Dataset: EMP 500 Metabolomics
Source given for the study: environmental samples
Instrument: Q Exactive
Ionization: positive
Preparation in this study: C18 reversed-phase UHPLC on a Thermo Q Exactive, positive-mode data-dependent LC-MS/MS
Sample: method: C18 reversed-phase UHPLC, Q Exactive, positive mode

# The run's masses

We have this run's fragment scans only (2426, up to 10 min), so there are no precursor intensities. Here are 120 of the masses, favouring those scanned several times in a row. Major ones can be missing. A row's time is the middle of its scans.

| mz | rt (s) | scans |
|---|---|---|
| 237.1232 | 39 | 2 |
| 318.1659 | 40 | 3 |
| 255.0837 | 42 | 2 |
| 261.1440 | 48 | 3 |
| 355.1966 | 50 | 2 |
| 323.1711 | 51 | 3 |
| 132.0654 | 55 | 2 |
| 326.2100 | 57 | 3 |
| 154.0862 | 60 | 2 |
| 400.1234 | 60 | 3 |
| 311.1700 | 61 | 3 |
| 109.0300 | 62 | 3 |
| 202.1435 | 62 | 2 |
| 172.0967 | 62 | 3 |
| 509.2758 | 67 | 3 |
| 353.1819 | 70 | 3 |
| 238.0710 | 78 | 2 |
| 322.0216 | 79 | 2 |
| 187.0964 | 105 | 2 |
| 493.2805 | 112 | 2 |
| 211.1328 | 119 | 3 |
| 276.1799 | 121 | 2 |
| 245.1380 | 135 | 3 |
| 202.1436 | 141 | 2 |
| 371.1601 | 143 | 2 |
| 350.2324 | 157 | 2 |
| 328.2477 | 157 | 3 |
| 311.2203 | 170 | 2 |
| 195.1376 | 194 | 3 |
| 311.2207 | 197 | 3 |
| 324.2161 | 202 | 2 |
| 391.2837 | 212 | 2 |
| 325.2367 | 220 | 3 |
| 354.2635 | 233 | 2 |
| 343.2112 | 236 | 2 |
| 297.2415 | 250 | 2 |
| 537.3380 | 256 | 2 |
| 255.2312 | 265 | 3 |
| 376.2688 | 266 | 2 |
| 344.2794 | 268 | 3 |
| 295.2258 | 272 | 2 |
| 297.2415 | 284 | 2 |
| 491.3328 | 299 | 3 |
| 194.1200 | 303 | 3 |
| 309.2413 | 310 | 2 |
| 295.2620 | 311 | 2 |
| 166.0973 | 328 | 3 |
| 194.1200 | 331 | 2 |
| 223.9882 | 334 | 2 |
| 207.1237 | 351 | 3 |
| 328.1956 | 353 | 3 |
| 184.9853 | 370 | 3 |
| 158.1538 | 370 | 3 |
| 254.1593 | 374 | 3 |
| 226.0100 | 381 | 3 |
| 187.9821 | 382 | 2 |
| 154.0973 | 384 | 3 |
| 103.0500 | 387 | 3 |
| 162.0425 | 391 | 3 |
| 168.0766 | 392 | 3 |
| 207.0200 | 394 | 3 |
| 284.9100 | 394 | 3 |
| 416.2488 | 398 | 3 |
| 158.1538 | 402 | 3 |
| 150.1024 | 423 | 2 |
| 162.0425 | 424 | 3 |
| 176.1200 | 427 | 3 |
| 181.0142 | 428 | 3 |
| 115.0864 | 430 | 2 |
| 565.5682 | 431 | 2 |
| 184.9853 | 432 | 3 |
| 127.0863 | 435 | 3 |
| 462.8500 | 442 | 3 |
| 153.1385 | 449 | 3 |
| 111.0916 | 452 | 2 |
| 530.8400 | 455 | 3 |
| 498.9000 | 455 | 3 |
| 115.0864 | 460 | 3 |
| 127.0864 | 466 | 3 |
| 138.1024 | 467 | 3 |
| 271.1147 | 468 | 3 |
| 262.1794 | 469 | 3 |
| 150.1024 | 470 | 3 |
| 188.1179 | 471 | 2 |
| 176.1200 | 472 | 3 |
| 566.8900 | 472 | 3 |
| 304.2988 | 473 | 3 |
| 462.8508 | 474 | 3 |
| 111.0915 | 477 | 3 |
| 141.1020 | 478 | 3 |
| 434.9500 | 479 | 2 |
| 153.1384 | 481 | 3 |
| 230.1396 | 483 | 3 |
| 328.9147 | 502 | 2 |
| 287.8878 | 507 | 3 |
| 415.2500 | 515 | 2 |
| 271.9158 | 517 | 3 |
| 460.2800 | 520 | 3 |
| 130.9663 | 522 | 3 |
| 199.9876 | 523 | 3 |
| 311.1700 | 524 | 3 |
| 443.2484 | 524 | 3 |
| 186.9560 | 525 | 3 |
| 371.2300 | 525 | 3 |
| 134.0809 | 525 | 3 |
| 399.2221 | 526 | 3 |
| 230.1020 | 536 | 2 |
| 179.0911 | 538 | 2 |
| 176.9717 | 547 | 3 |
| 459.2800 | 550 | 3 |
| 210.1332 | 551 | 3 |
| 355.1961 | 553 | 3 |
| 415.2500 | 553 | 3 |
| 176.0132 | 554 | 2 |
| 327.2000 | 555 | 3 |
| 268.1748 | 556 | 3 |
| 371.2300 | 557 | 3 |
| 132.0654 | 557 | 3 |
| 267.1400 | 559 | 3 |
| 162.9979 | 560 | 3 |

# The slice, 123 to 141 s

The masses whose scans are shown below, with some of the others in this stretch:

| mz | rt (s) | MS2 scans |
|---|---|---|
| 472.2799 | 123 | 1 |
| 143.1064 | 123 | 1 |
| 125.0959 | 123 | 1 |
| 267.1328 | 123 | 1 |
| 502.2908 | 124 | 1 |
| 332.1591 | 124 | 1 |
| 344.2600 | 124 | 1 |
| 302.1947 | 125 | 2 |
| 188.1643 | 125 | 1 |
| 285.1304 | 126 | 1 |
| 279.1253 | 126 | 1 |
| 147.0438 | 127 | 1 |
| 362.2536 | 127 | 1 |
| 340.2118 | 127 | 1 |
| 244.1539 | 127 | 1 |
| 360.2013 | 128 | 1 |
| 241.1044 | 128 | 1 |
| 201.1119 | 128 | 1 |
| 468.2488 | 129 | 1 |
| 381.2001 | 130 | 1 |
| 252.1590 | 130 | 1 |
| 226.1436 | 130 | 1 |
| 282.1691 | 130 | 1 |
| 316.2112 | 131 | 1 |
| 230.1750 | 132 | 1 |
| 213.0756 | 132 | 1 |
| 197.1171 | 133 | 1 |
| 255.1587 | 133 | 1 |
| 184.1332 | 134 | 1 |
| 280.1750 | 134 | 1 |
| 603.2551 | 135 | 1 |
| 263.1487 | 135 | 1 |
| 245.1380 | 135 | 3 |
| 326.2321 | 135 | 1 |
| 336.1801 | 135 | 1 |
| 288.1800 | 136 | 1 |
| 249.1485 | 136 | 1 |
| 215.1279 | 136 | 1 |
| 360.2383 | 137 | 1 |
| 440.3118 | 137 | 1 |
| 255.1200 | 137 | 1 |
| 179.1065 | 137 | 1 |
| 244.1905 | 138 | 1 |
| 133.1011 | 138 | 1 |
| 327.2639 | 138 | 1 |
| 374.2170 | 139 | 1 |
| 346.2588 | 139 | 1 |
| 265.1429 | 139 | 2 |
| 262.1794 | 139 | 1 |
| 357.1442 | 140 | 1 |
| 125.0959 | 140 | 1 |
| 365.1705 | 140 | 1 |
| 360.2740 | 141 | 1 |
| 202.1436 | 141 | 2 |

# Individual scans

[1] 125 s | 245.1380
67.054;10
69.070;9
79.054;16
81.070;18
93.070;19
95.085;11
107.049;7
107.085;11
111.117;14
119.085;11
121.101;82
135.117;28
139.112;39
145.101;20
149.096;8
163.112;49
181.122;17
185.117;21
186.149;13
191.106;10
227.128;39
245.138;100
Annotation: Likely formula C12H20O5 ([M+H]+, ion C12H21O5+).
Possible structures for C12H20O5 [M+H]+ (probability): Pandangolide 1a, CC1CCCCCC(O)C(=O)C(O)CC(=O)O1 (9%); 6-[5-(carboxymethyl)oxolan-2-yl]hexanoic acid, O=C(O)CCCCCC1CCC(CC(=O)O)O1 (5%); O=C(O)CCCCCCCC1OC(=O)CC1O (3%); not listed (83%)
Assigned peaks: m/z 67.054 C5H7+ (C7H14O5 lost); m/z 69.070 C5H9+ (C7H12O5 lost); m/z 79.054 C6H7+ (C6H14O5 lost); m/z 81.070 C6H9+ (C6H12O5 lost); m/z 93.070 C7H9+ (C5H12O5 lost); m/z 95.085 C7H11+ (C5H10O5 lost); m/z 107.049 C7H7O+; m/z 107.085 C8H11+ (C4H10O5 lost); m/z 111.117 C8H15+ (C4H6O5 lost); m/z 119.085 C9H11+; m/z 121.101 C9H13+ (C3H8O5 lost); m/z 135.117 C10H15+ (C2H6O5 lost); m/z 139.112 C9H15O+ (C3H6O4 lost); m/z 145.101 C11H13+; m/z 149.096 C10H13O+; m/z 163.112 C11H15O+; m/z 181.122 C11H17O2+ (CH2O2 + H2O lost); m/z 185.117 C10H17O3+ (C2H4O2 lost); m/z 191.106 C12H15O2+ (3 H2O lost); m/z 227.128 C12H19O4+ (H2O lost); m/z 245.138 C12H21O5+ (precursor)

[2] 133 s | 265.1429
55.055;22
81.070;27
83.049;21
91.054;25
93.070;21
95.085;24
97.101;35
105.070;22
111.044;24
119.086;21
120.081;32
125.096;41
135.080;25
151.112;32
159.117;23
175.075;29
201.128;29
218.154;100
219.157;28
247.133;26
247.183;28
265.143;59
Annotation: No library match. No confident formula. Neutral losses: H2O to 247.133, CH2O2 + H2O to 201.128, C6H10O4 to 119.086. Low-mass fragments fit 159.117 C12H15+, 151.112 C10H15O+, 120.081 C8H10N+, 119.086 C9H11+, 105.070 C8H9+, 97.101 C7H13+, 95.085 C7H11+, 93.070 C7H9+, 91.054 C7H7+, 83.049 C5H7O+, 81.070 C6H9+, 55.055 C4H7+. Possible markers: 120.081 (phenylalanine immonium), 91.054 (benzyl or tropylium).

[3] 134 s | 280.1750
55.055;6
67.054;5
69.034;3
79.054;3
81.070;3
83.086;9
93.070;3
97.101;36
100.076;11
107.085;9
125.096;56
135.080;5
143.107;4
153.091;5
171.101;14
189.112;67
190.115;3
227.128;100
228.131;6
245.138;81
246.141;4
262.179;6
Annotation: Likely formula C12H22O6 ([M+NH4]+, ion C12H26NO6+).
Assigned peaks: m/z 55.055 C4H7+; m/z 67.054 C5H7+; m/z 83.086 C6H11+ (C6H15NO6 lost); m/z 97.101 C7H13+ (C5H13NO6 lost); m/z 107.085 C8H11+; m/z 125.096 C8H13O+; m/z 135.080 C9H11O+; m/z 143.107 C8H15O2+ (C4H11NO4 lost); m/z 153.091 C9H13O2+; m/z 171.101 C9H15O3+; m/z 189.112 C9H17O4+ (C3H9NO2 lost); m/z 227.128 C12H19O4+ (2 H2O + NH3 lost); m/z 245.138 C12H21O5+ (H2O + NH3 lost)

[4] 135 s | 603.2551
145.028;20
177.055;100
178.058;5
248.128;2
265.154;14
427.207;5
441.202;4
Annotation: Likely formula C30H38N2O11 ([M+H]+, ion C30H39N2O11+).
Possible structures for C30H38N2O11 [M+H]+ (probability): COc1cc(C=CC(=O)NCCCCNC(=O)C=Cc2ccc(OC3OC(CO)C(O)C(O)C3O)c(OC)c2)ccc1O (in silico) (16%); not listed (84%)
Assigned peaks: m/z 145.028 C9H5O2+; m/z 177.055 C10H9O3+; m/z 265.154 C14H21N2O3+; m/z 427.207 C20H31N2O8+ (C10H8O3 lost)

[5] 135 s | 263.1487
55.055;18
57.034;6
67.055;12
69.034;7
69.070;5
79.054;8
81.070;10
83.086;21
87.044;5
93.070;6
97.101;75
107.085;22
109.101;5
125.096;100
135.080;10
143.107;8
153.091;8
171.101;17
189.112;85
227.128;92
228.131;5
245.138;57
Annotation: Comes out with scan 3, and the two masses fit one molecule, C12H22O6, as [M+NH4]+ there and [M+H]+ here. Level 3: C12H22O6 | [M+H]+ | MG 9:1;O2 or isomer.
Assigned peaks: m/z 55.055 C4H7+; m/z 57.034 C3H5O+; m/z 67.055 C5H7+ (C7H16O6 lost); m/z 69.034 C4H5O+ (C8H18O5 lost); m/z 69.070 C5H9+ (C7H14O6 lost); m/z 79.054 C6H7+; m/z 81.070 C6H9+ (C6H14O6 lost); m/z 83.086 C6H11+ (C6H12O6 lost); m/z 87.044 C4H7O2+ (C8H16O4 lost); m/z 93.070 C7H9+; m/z 97.101 C7H13+ (C5H10O6 lost); m/z 107.085 C8H11+; m/z 109.101 C8H13+ (C4H10O6 lost); m/z 125.096 C8H13O+ (C4H10O5 lost); m/z 135.080 C9H11O+; m/z 143.107 C8H15O2+ (C4H8O4 lost); m/z 153.091 C9H13O2+; m/z 171.101 C9H15O3+ (C3H8O3 lost); m/z 189.112 C9H17O4+ (C3H6O2 lost); m/z 227.128 C12H19O4+ (2 H2O lost); m/z 245.138 C12H21O5+ (H2O lost)

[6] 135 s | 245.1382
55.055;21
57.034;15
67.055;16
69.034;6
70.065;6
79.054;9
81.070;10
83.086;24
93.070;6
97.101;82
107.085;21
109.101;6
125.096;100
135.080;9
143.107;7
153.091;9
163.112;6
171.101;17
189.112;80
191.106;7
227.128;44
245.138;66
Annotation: Appears at about the same time as scan 5, and together they fit one molecule, C12H22O6, as [M+H]+ there and [M+H-H2O]+ here. That would make the ion C12H21O5+.
Assigned peaks: m/z 55.055 C4H7+ (C8H14O5 lost); m/z 57.034 C3H5O+ (C9H16O4 lost); m/z 67.055 C5H7+ (C7H14O5 lost); m/z 69.034 C4H5O+ (C8H16O4 lost); m/z 79.054 C6H7+ (C6H14O5 lost); m/z 81.070 C6H9+ (C6H12O5 lost); m/z 83.086 C6H11+ (C6H10O5 lost); m/z 93.070 C7H9+ (C5H12O5 lost); m/z 97.101 C7H13+ (C5H8O5 lost); m/z 107.085 C8H11+ (C4H10O5 lost); m/z 109.101 C8H13+ (C4H8O5 lost); m/z 125.096 C8H13O+ (C4H8O4 lost); m/z 135.080 C9H11O+; m/z 143.107 C8H15O2+ (C4H6O3 lost); m/z 153.091 C9H13O2+ (C3H8O3 lost); m/z 163.112 C11H15O+; m/z 171.101 C9H15O3+ (C3H6O2 lost); m/z 189.112 C9H17O4+ (C3H4O lost); m/z 191.106 C12H15O2+ (3 H2O lost); m/z 227.128 C12H19O4+ (H2O lost); m/z 245.138 C12H21O5+ (precursor)

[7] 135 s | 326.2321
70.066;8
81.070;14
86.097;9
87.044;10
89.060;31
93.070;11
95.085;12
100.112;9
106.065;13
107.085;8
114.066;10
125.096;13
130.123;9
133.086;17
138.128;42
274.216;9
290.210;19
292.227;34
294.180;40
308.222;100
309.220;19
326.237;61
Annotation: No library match. No confident formula. Neutral losses: H2O to 308.222, 2 H2O to 290.210. Low-mass fragments fit 138.128 C9H16N+, 130.123 C7H16NO+, 114.066 C4H8N3O+, 107.085 C8H11+, 106.065 C7H8N+, 100.112 C6H14N+, 95.085 C7H11+, 93.070 C7H9+, 89.060 C4H9O2+, 87.044 C4H7O2+, 86.097 C5H12N+, 81.070 C6H9+, 70.066 C4H8N+. Possible markers: 89.060 (polyethylene glycol unit).

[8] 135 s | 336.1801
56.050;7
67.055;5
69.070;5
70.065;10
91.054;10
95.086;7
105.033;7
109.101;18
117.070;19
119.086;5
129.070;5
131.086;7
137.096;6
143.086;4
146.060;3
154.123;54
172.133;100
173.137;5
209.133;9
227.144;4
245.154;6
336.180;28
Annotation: The ion is C18H26NO5+.
Assigned peaks: m/z 56.050 C3H6N+; m/z 67.055 C5H7+; m/z 69.070 C5H9+; m/z 70.065 C4H8N+; m/z 91.054 C7H7+; m/z 95.086 C7H11+; m/z 105.033 C7H5O+; m/z 109.101 C8H13+; m/z 117.070 C9H9+; m/z 119.086 C9H11+; m/z 129.070 C10H9+; m/z 131.086 C10H11+; m/z 137.096 C9H13O+ (C9H13NO4 lost); m/z 143.086 C11H11+ (C7H15NO5 lost); m/z 154.123 C9H16NO+ (C9H10O4 lost); m/z 172.133 C9H18NO2+ (C9H8O3 lost); m/z 209.133 C16H17+; m/z 227.144 C16H19O+ (C2H7NO4 lost); m/z 245.154 C16H21O2+ (C2H5NO3 lost); m/z 336.180 C18H26NO5+ (precursor)

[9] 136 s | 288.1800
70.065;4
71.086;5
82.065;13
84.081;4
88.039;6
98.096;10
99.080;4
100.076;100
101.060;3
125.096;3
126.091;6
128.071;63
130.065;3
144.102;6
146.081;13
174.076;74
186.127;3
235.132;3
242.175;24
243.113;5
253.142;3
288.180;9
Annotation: Likely formula C14H25NO5 ([M+H]+, ion C14H26NO5+). Class: Carboxylic acids and derivatives.
Assigned peaks: m/z 71.086 C5H11+; m/z 82.065 C5H8N+; m/z 88.039 C3H6NO2+; m/z 98.096 C6H12N+ (C8H14O5 lost); m/z 99.080 C6H11O+ (C8H15NO4 lost); m/z 100.076 C5H10NO+ (C9H16O4 lost); m/z 126.091 C7H12NO+ (C7H14O4 lost); m/z 128.071 C6H10NO2+ (C8H16O3 lost); m/z 144.102 C7H14NO2+ (C7H12O3 lost); m/z 146.081 C6H12NO3+ (C8H14O2 lost); m/z 174.076 C7H12NO4+ (C7H14O lost); m/z 242.175 C13H24NO3+ (CH2O2 lost); m/z 288.180 C14H26NO5+ (precursor)

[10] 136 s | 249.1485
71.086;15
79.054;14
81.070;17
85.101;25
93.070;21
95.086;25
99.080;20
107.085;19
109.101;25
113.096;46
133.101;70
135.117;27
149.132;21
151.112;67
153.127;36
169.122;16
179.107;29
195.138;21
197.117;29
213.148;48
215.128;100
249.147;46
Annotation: Likely formula C15H20O3 ([M+H]+, ion C15H21O3+).
Assigned peaks: m/z 71.086 C5H11+ (C10H10O3 lost); m/z 79.054 C6H7+ (C9H14O3 lost); m/z 81.070 C6H9+ (C9H12O3 lost); m/z 85.101 C6H13+ (C9H8O3 lost); m/z 93.070 C7H9+ (C8H12O3 lost); m/z 95.086 C7H11+ (C8H10O3 lost); m/z 99.080 C6H11O+ (C9H10O2 lost); m/z 107.085 C8H11+ (C7H10O3 lost); m/z 109.101 C8H13+ (C7H8O3 lost); m/z 113.096 C7H13O+ (C8H8O2 lost); m/z 133.101 C10H13+ (C5H8O3 lost); m/z 135.117 C10H15+ (C5H6O3 lost); m/z 149.132 C11H17+ (C4H4O3 lost); m/z 151.112 C10H15O+ (C5H6O2 lost); m/z 153.127 C10H17O+ (C5H4O2 lost); m/z 169.122 C10H17O2+ (C5H4O lost); m/z 179.107 C11H15O2+ (C4H6O lost); m/z 195.138 C12H19O2+ (C3H2O lost); m/z 197.117 C11H17O3+ (C4H4 lost); m/z 249.147 C15H21O3+ (precursor)

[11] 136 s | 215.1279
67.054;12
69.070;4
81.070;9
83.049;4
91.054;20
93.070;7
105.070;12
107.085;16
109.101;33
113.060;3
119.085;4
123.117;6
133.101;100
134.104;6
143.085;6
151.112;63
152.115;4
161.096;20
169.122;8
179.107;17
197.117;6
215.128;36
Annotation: Formula C11H18O4, ion [M+H]+. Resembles 2-Undecenedioic acid (OC(=O)CCCCCCCC=CC(=O)O) but not peak for peak; possibly an isomer.
Assigned peaks: m/z 81.070 C6H9+ (C5H10O4 lost); m/z 83.049 C5H7O+ (C6H12O3 lost); m/z 91.054 C7H7+; m/z 93.070 C7H9+ (C4H10O4 lost); m/z 105.070 C8H9+; m/z 107.085 C8H11+ (C3H8O4 lost); m/z 109.101 C8H13+ (C3H6O4 lost); m/z 113.060 C6H9O2+ (C5H10O2 lost); m/z 123.117 C9H15+ (C2H4O4 lost); m/z 133.101 C10H13+; m/z 151.112 C10H15O+ (CH2O2 + H2O lost); m/z 215.128 C11H19O4+ (precursor)

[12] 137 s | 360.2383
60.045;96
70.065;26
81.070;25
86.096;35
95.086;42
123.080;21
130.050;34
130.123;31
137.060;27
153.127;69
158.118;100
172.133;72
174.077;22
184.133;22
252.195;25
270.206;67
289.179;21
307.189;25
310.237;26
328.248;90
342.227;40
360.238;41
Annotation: Ion formula probably C18H34NO6+.
Assigned peaks: m/z 60.045 C2H6NO+; m/z 70.065 C4H8N+; m/z 81.070 C6H9+; m/z 86.096 C5H12N+; m/z 95.086 C7H11+; m/z 123.080 C8H11O+; m/z 130.050 C5H8NO3+; m/z 130.123 C7H16NO+; m/z 137.060 C8H9O2+; m/z 153.127 C10H17O+; m/z 158.118 C8H16NO2+; m/z 172.133 C9H18NO2+ (C9H16O4 lost); m/z 174.077 C7H12NO4+ (C11H22O2 lost); m/z 184.133 C10H18NO2+ (C8H16O4 lost); m/z 252.195 C15H26NO2+ (C3H8O4 lost); m/z 270.206 C15H28NO3+ (C3H6O3 lost); m/z 289.179 C18H25O3+; m/z 307.189 C18H27O4+ (2 H2O + NH3 lost); m/z 342.227 C18H32NO5+ (H2O lost); m/z 360.238 C18H34NO6+ (precursor)

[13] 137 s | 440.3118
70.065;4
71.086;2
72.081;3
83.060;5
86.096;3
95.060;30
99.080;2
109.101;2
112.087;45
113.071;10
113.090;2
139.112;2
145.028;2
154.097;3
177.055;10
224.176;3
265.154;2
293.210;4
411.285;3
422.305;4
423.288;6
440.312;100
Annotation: Ion formula probably C23H42N3O5+.
Assigned peaks: m/z 70.065 C4H8N+; m/z 72.081 C4H10N+; m/z 83.060 C4H7N2+; m/z 86.096 C5H12N+; m/z 95.060 C5H7N2+; m/z 99.080 C6H11O+; m/z 112.087 C5H10N3+; m/z 113.071 C5H9N2O+; m/z 139.112 C9H15O+; m/z 145.028 C9H5O2+; m/z 154.097 C7H12N3O+; m/z 177.055 C10H9O3+; m/z 224.176 C12H22N3O+; m/z 265.154 C14H21N2O3+ (C9H21NO2 lost); m/z 293.210 C18H29O3+ (C5H13N3O2 lost); m/z 411.285 C22H39N2O5+ (CH3N lost); m/z 423.288 C23H39N2O5+ (NH3 lost); m/z 440.312 C23H42N3O5+ (precursor)

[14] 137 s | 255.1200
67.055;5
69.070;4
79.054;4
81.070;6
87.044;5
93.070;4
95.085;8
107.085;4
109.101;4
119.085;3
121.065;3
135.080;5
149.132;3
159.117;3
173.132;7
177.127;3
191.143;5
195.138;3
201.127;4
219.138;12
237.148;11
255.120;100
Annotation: Likely formula C11H20O5 ([M+Na]+, ion C11H20NaO5+). Another ion of the same compound would help confirm this.
Assigned peaks: m/z 67.055 C5H7+ (C6H13NaO5 lost); m/z 69.070 C5H9+ (C6H11NaO5 lost); m/z 79.054 C6H7+; m/z 81.070 C6H9+ (C5H11NaO5 lost); m/z 87.044 C4H7O2+ (C7H13NaO3 lost); m/z 93.070 C7H9+; m/z 95.085 C7H11+ (C4H9NaO5 lost); m/z 107.085 C8H11+; m/z 109.101 C8H13+ (C3H7NaO5 lost); m/z 119.085 C9H11+; m/z 121.065 C8H9O+; m/z 135.080 C9H11O+; m/z 255.120 C11H20NaO5+ (precursor)

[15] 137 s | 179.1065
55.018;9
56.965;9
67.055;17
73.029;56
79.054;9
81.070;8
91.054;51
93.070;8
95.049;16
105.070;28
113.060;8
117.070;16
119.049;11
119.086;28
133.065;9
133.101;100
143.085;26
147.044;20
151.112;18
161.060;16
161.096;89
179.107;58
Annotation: Comes out with scan 11, and the two masses fit one molecule, C11H18O4, as [M+H]+ there and [M+H-2H2O]+ here. That would make the ion C11H15O2+.
Assigned peaks: m/z 55.018 C3H3O+ (C8H12O lost); m/z 67.055 C5H7+ (C6H8O2 lost); m/z 73.029 C3H5O2+ (C8H10 lost); m/z 79.054 C6H7+ (C5H8O2 lost); m/z 81.070 C6H9+ (C5H6O2 lost); m/z 91.054 C7H7+ (C4H8O2 lost); m/z 93.070 C7H9+ (C4H6O2 lost); m/z 95.049 C6H7O+ (C5H8O lost); m/z 105.070 C8H9+ (C3H6O2 lost); m/z 113.060 C6H9O2+ (C5H6 lost); m/z 117.070 C9H9+ (C2H6O2 lost); m/z 119.049 C8H7O+ (C3H8O lost); m/z 119.086 C9H11+ (C2H4O2 lost); m/z 133.065 C9H9O+ (C2H6O lost); m/z 133.101 C10H13+ (CH2O2 lost); m/z 143.085 C11H11+ (2 H2O lost); m/z 151.112 C10H15O+ (CO lost); m/z 161.096 C11H13O+ (H2O lost); m/z 179.107 C11H15O2+ (precursor)

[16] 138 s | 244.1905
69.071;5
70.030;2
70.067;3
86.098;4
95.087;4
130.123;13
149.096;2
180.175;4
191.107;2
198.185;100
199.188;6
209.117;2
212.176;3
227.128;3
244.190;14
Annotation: Likely formula C13H25NO3 ([M+H]+, ion C13H26NO3+). Class: Carboxylic acids and derivatives.
Assigned peaks: m/z 130.123 C7H16NO+ (C6H10O2 lost); m/z 180.175 C12H22N+ (CH2O2 + H2O lost); m/z 198.185 C12H24NO+ (CH2O2 lost); m/z 244.190 C13H26NO3+ (precursor)

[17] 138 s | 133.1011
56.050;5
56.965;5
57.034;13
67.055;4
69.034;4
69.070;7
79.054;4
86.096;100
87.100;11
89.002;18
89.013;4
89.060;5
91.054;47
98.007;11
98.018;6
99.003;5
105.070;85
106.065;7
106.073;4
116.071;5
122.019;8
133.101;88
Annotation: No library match. No confident formula. Neutral losses: C2H4 to 105.070, C3H6 to 91.054. Low-mass fragments fit 105.070 C8H9+, 91.054 C7H7+. Possible markers: 91.054 (benzyl or tropylium).

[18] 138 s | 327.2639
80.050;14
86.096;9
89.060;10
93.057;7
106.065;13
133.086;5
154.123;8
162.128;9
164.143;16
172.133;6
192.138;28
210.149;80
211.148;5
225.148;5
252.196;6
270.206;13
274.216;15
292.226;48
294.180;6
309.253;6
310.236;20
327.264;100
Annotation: The ion is C18H35N2O3+.
Assigned peaks: m/z 80.050 C5H6N+; m/z 86.096 C5H12N+; m/z 106.065 C7H8N+; m/z 154.123 C9H16NO+ (C9H19NO2 lost); m/z 162.128 C11H16N+; m/z 164.143 C11H18N+ (C7H17NO3 lost); m/z 172.133 C9H18NO2+ (C9H17NO lost); m/z 210.149 C12H20NO2+ (C6H15NO lost); m/z 225.148 C13H21O3+ (C5H14N2 lost); m/z 252.196 C15H26NO2+ (C3H9NO lost); m/z 270.206 C15H28NO3+ (C3H7N lost); m/z 274.216 C18H28NO+ (2 H2O + NH3 lost); m/z 292.226 C18H30NO2+ (H2O + NH3 lost); m/z 309.253 C18H33N2O2+ (H2O lost); m/z 310.236 C18H32NO3+ (NH3 lost); m/z 327.264 C18H35N2O3+ (precursor)

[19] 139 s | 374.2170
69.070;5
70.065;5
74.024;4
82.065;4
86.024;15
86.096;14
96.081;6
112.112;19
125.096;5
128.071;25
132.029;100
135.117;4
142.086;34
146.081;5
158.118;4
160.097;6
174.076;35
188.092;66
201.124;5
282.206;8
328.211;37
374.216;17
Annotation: Likely formula C18H31NO7 ([M+H]+, ion C18H32NO7+).
Assigned peaks: m/z 69.070 C5H9+; m/z 70.065 C4H8N+; m/z 82.065 C5H8N+; m/z 86.024 C3H4NO2+; m/z 86.096 C5H12N+; m/z 96.081 C6H10N+; m/z 112.112 C7H14N+; m/z 125.096 C8H13O+; m/z 128.071 C6H10NO2+; m/z 132.029 C4H6NO4+; m/z 135.117 C10H15+; m/z 142.086 C7H12NO2+; m/z 146.081 C6H12NO3+; m/z 158.118 C8H16NO2+; m/z 160.097 C7H14NO3+; m/z 174.076 C7H12NO4+; m/z 188.092 C8H14NO4+ (C10H18O3 lost); m/z 282.206 C16H28NO3+ (C2H4O4 lost); m/z 328.211 C17H30NO5+ (CH2O2 lost); m/z 374.216 C18H32NO7+ (precursor)

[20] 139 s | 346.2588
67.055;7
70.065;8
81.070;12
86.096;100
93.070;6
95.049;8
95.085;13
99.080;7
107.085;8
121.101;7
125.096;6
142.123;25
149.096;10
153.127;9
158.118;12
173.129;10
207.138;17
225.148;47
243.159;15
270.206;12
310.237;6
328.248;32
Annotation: The ion is C18H36NO5+.
Assigned peaks: m/z 67.055 C5H7+; m/z 70.065 C4H8N+; m/z 81.070 C6H9+; m/z 86.096 C5H12N+; m/z 93.070 C7H9+; m/z 95.049 C6H7O+; m/z 95.085 C7H11+; m/z 99.080 C6H11O+; m/z 107.085 C8H11+; m/z 121.101 C9H13+; m/z 125.096 C8H13O+; m/z 142.123 C8H16NO+; m/z 149.096 C10H13O+; m/z 153.127 C10H17O+ (C8H19NO4 lost); m/z 158.118 C8H16NO2+ (C10H20O3 lost); m/z 243.159 C13H23O4+ (C5H13NO lost); m/z 270.206 C15H28NO3+ (C3H8O2 lost); m/z 310.237 C18H32NO3+ (2 H2O lost); m/z 328.248 C18H34NO4+ (H2O lost)

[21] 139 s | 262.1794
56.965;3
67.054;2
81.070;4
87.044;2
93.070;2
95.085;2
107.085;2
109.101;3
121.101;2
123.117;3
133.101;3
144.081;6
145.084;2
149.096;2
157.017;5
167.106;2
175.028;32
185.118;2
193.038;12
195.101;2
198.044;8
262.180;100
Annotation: Ion formula probably C16H24NO2+. This scan alone may not settle the call.

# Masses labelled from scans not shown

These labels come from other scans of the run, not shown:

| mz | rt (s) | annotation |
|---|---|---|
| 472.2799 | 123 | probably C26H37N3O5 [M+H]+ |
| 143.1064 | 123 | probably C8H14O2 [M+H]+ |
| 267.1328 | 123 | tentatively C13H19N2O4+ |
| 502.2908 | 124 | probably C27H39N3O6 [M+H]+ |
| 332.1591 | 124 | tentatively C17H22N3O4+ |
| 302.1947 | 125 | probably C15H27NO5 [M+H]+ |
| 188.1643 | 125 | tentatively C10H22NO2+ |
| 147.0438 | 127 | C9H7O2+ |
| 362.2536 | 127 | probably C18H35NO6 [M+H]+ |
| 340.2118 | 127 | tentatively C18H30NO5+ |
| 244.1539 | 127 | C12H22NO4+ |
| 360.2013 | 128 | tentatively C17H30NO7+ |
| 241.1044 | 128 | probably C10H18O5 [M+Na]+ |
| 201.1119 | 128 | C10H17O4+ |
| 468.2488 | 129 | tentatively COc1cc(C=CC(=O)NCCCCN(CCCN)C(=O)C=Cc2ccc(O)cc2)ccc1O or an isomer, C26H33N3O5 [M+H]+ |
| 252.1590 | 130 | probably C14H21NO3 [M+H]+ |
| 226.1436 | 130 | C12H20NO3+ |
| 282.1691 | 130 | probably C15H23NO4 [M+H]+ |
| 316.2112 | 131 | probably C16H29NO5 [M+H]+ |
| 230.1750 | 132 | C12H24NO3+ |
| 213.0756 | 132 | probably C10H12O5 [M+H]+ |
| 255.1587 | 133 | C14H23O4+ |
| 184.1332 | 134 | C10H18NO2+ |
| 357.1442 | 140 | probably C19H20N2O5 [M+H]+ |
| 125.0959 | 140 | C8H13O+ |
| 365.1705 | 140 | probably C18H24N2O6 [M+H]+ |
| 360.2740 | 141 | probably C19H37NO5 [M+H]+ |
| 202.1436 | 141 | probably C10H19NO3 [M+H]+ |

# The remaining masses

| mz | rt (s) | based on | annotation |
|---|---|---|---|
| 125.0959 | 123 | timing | probably [M+H-H2O]+ of the molecule that gives 143.1064 (C8H14O2) |
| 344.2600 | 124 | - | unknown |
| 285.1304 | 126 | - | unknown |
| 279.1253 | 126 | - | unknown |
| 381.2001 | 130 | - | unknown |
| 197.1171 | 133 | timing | probably [M+H-H2O]+ of the molecule that gives 215.1279 (tentatively 2-Undecenedioic acid or an isomer) |
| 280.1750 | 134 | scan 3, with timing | probably [M+NH4]+ of the molecule that gives 263.1487 (tentatively MG 9:1;O2 or an isomer) |
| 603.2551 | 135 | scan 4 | probably C30H38N2O11 [M+H]+ |
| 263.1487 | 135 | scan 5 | tentatively MG 9:1;O2 or an isomer, C12H22O6 [M+H]+ |
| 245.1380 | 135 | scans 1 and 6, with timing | probably [M+H-H2O]+ of the molecule that gives 263.1487 (tentatively MG 9:1;O2 or an isomer) |
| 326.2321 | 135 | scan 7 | unknown |
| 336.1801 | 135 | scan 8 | C18H26NO5+ |
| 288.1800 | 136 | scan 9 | probably C14H25NO5 [M+H]+ |
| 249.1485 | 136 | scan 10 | probably C15H20O3 [M+H]+ |
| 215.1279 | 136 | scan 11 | tentatively 2-Undecenedioic acid or an isomer, C11H18O4 [M+H]+ |
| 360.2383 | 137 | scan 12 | tentatively C18H34NO6+ |
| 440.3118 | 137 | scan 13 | tentatively C23H42N3O5+ |
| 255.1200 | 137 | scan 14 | probably C11H20O5 [M+Na]+ |
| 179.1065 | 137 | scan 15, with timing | probably [M+H-2H2O]+ of the molecule that gives 215.1279 (tentatively 2-Undecenedioic acid or an isomer) |
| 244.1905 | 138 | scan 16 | probably C13H25NO3 [M+H]+ |
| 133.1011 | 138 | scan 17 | unknown |
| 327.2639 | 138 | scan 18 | C18H35N2O3+ |
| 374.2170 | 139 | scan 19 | probably C18H31NO7 [M+H]+ |
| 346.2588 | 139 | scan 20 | C18H36NO5+ |
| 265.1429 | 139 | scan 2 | unknown |
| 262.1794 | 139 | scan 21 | tentatively C16H24NO2+ |

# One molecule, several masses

- At 123 s, 2 masses probably come from one molecule, C8H14O2: 143.1064 [M+H]+ and 125.0959 [M+H-H2O]+.
- At 135 s, 3 masses probably come from one molecule, tentatively MG 9:1;O2 or an isomer (C12H22O6): 263.1487 [M+H]+, 280.1750 [M+NH4]+ and 245.1380 [M+H-H2O]+.
- At 136 s, 3 masses probably come from one molecule, tentatively 2-Undecenedioic acid or an isomer (C11H18O4): 215.1279 [M+H]+, 197.1171 [M+H-H2O]+ and 179.1065 [M+H-2H2O]+.